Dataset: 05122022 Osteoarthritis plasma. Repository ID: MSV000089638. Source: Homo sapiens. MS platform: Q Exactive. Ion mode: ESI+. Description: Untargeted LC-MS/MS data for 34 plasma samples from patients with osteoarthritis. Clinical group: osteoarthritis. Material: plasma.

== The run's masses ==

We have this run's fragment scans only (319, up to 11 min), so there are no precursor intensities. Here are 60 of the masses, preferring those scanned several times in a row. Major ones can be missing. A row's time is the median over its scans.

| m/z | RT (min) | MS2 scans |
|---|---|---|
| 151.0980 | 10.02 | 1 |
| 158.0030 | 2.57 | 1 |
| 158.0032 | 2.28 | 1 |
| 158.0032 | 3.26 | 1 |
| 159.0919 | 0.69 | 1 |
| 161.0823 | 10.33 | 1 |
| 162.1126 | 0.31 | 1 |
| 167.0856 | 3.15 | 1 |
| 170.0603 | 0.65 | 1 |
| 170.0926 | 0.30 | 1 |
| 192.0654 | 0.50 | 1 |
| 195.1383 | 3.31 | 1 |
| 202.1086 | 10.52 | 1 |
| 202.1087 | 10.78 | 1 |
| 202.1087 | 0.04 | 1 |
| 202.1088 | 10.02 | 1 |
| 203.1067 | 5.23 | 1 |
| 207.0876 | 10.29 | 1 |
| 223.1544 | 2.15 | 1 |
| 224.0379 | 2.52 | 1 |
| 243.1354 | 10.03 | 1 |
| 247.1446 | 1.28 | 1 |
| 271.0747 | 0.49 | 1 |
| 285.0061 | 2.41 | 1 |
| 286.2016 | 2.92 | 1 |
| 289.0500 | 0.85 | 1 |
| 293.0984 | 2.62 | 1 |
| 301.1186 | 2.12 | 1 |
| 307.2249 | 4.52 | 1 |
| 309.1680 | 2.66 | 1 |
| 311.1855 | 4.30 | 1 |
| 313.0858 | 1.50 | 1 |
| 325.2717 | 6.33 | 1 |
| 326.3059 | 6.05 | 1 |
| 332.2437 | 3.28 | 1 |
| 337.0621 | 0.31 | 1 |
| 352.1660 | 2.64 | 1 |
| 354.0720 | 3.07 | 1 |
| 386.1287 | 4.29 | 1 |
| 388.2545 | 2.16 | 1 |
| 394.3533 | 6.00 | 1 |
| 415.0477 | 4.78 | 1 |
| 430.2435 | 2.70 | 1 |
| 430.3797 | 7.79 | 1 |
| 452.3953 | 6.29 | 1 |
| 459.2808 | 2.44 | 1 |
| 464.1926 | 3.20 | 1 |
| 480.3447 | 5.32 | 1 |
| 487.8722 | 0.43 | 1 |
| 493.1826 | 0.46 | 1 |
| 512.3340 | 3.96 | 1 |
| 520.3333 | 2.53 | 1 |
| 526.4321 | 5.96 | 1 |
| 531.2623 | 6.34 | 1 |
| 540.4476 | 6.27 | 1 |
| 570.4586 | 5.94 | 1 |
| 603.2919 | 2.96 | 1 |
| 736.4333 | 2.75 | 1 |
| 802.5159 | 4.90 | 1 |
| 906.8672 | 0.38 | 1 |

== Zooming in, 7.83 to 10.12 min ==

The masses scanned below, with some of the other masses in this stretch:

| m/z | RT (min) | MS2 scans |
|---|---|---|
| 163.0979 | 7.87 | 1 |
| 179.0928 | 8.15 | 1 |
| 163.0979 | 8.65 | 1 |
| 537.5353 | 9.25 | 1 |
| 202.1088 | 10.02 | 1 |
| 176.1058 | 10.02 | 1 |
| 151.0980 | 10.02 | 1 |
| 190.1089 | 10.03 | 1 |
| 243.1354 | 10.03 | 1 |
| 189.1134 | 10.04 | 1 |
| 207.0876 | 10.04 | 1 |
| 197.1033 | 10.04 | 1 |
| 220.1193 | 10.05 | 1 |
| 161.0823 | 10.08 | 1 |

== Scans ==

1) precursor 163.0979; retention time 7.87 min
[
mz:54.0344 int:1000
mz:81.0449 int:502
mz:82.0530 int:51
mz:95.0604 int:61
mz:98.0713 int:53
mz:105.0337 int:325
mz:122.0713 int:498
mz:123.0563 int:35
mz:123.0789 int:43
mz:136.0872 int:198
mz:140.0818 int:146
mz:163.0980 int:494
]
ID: The ion is C8H11N4+.
Peak formulas, by exact mass:
163.0980: C8H11N4+ (precursor)
136.0872: C7H10N3+ (HCN lost)
122.0713: C6H8N3+ (C2H3N lost)
98.0713: C4H8N3+ (C4H3N lost)
95.0604: C5H7N2+ (C3H4N2 lost)
81.0449: C4H5N2+ (C4H6N2 lost)
54.0344: C3H4N+ (C5H7N3 lost)

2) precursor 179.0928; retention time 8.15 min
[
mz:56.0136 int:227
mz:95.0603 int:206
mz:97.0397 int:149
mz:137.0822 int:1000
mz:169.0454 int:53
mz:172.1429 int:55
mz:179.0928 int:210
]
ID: The ion is C8H11N4O+.
Peak formulas, by exact mass:
179.0928: C8H11N4O+ (precursor)
137.0822: C6H9N4+ (C2H2O lost)
97.0397: C4H5N2O+ (C4H6N2 lost)
95.0603: C5H7N2+ (C3H4N2O lost)
56.0136: C2H2NO+ (C6H9N3 lost)

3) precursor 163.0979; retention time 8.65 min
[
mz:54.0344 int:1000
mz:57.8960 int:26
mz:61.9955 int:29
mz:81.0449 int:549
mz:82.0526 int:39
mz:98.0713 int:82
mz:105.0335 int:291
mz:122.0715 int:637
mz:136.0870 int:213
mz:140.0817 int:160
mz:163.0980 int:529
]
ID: The ion is C8H11N4+.
Peak formulas, by exact mass:
163.0980: C8H11N4+ (precursor)
136.0870: C7H10N3+ (HCN lost)
122.0715: C6H8N3+ (C2H3N lost)
98.0713: C4H8N3+ (C4H3N lost)
81.0449: C4H5N2+ (C4H6N2 lost)
54.0344: C3H4N+ (C5H7N3 lost)

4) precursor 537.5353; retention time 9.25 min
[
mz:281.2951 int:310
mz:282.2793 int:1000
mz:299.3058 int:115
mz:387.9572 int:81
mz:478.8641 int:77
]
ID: Likely N-[2-(hexadecanoylamino)ethyl]hexadecanamide, CCCCCCCCCCCCCCCC(=O)NCCNC(=O)CCCCCCCCCCCCCCC or a close isomer (C34H68N2O2, [M+H]+). Class: Fatty Acyls.
Peak formulas, by exact mass:
299.3058: C18H39N2O+
282.2793: C18H36NO+
281.2951: C18H37N2+

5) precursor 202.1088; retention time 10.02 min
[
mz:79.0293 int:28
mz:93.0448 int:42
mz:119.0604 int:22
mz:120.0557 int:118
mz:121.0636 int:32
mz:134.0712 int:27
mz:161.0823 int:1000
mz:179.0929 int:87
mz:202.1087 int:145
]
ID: The ion is C10H12N5+.
Peak formulas, by exact mass:
202.1087: C10H12N5+ (precursor)
161.0823: C8H9N4+ (C2H3N lost)
120.0557: C6H6N3+ (C4H6N2 lost)
93.0448: C5H5N2+ (C5H7N3 lost)

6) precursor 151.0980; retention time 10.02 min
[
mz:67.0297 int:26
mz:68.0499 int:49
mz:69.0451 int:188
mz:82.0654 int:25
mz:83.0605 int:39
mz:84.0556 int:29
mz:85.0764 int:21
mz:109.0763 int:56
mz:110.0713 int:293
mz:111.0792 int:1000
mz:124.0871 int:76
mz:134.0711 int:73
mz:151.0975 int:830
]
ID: The ion is C7H11N4+.
Peak formulas, by exact mass:
151.0975: C7H11N4+ (precursor)
134.0711: C7H8N3+ (NH3 lost)
124.0871: C6H10N3+ (HCN lost)
110.0713: C5H8N3+ (C2H3N lost)
109.0763: C6H9N2+ (CH2N2 lost)
69.0451: C3H5N2+ (C4H6N2 lost)
68.0499: C4H6N+ (C3H5N3 lost)

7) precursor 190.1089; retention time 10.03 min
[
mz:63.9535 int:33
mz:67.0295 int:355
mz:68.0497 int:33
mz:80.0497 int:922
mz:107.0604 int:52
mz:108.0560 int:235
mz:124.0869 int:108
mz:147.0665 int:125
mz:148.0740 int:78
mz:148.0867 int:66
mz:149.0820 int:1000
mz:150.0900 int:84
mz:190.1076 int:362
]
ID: The ion is C9H12N5+.
Peak formulas, by exact mass:
190.1076: C9H12N5+ (precursor)
149.0820: C7H9N4+ (C2H3N lost)
148.0867: C8H10N3+ (CH2N2 lost)
147.0665: C7H7N4+ (C2H5N lost)
124.0869: C6H10N3+ (C3H2N2 lost)
108.0560: C5H6N3+ (C4H6N2 lost)
107.0604: C6H7N2+ (C3H5N3 lost)
80.0497: C5H6N+ (C4H6N4 lost)
67.0295: C3H3N2+ (C6H9N3 lost)

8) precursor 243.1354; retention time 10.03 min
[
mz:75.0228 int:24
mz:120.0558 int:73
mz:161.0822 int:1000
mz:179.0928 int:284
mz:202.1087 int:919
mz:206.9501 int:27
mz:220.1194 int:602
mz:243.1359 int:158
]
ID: The ion is C12H15N6+. This ion alone may not settle the call.
Peak formulas, by exact mass:
243.1359: C12H15N6+ (precursor)
202.1087: C10H12N5+ (C2H3N lost)
161.0822: C8H9N4+ (C4H6N2 lost)
120.0558: C6H6N3+ (C6H9N3 lost)

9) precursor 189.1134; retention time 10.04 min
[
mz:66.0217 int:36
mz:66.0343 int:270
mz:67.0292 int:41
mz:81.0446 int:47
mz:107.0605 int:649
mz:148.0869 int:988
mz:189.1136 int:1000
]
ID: The ion is C10H13N4+.
Peak formulas, by exact mass:
189.1136: C10H13N4+ (precursor)
148.0869: C8H10N3+ (C2H3N lost)
107.0605: C6H7N2+ (C4H6N2 lost)
81.0446: C4H5N2+ (C6H8N2 lost)
67.0292: C3H3N2+ (C7H10N2 lost)
66.0343: C4H4N+ (C6H9N3 lost)

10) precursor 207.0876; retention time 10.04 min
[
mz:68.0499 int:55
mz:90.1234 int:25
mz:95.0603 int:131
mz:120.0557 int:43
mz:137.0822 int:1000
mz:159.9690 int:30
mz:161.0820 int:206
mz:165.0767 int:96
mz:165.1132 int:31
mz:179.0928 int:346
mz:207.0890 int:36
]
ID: The ion is C9H11N4O2+.
Peak formulas, by exact mass:
207.0890: C9H11N4O2+ (precursor)
179.0928: C8H11N4O+ (CO lost)
165.0767: C7H9N4O+ (C2H2O lost)
161.0820: C8H9N4+ (CH2O2 lost)
137.0822: C6H9N4+ (C3H2O2 lost)
120.0557: C6H6N3+ (C3H5NO2 lost)
95.0603: C5H7N2+ (C4H4N2O2 lost)
68.0499: C4H6N+ (C5H5N3O2 lost)

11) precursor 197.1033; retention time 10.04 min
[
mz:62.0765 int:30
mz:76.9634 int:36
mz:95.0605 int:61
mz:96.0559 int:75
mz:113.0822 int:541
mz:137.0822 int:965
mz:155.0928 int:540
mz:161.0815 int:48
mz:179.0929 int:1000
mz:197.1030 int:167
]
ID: Ion C8H13N4O2+, likely [M+H]+ of C8H12N4O2; structure open.
Peak formulas, by exact mass:
197.1030: C8H13N4O2+ (precursor)
179.0929: C8H11N4O+ (H2O lost)
161.0815: C8H9N4+ (2 H2O lost)
155.0928: C6H11N4O+ (C2H2O lost)
137.0822: C6H9N4+ (C2H4O2 lost)
113.0822: C4H9N4+ (C4H4O2 lost)
96.0559: C4H6N3+ (C4H7NO2 lost)
95.0605: C5H7N2+ (C3H6N2O2 lost)

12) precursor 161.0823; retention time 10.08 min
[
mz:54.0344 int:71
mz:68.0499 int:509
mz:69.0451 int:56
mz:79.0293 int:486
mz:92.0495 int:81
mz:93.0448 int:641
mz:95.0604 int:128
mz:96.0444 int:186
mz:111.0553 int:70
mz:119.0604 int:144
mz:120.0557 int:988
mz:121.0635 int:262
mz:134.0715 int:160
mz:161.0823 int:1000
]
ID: The ion is C8H9N4+.
Peak formulas, by exact mass:
161.0823: C8H9N4+ (precursor)
134.0715: C7H8N3+ (HCN lost)
121.0635: C6H7N3+•
120.0557: C6H6N3+ (C2H3N lost)
119.0604: C7H7N2+ (CH2N2 lost)
95.0604: C5H7N2+ (C3H2N2 lost)
93.0448: C5H5N2+ (C3H4N2 lost)
92.0495: C6H6N+ (C2H3N3 lost)
79.0293: C4H3N2+ (C4H6N2 lost)
69.0451: C3H5N2+ (C5H4N2 lost)
68.0499: C4H6N+ (C4H3N3 lost)
54.0344: C3H4N+ (C5H5N3 lost)

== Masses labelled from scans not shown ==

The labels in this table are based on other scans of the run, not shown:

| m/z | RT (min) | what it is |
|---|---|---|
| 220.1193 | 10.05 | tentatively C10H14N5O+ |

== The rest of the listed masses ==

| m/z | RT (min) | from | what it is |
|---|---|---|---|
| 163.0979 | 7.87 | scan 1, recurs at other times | C8H11N4+ (perhaps background, or a peak's tail) |
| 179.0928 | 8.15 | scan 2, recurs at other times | C8H11N4O+ (perhaps background, or a peak's tail) |
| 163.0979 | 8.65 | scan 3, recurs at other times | C8H11N4+ (perhaps background, or a peak's tail) |
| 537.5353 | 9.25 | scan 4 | likely N-[2-(hexadecanoylamino)ethyl]hexadecanamide or an isomer, C34H68N2O2 [M+H]+, usually a lab contaminant |
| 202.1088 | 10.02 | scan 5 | C10H12N5+ |
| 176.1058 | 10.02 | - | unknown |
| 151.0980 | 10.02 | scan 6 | C7H11N4+ |
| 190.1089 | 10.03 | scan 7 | C9H12N5+ |
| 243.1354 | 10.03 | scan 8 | probably C12H15N6+ |
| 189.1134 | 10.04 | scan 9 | C10H13N4+ |
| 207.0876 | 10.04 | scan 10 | C9H11N4O2+ |
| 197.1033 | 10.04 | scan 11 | probably C8H12N4O2 [M+H]+ |
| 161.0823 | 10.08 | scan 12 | C8H9N4+ |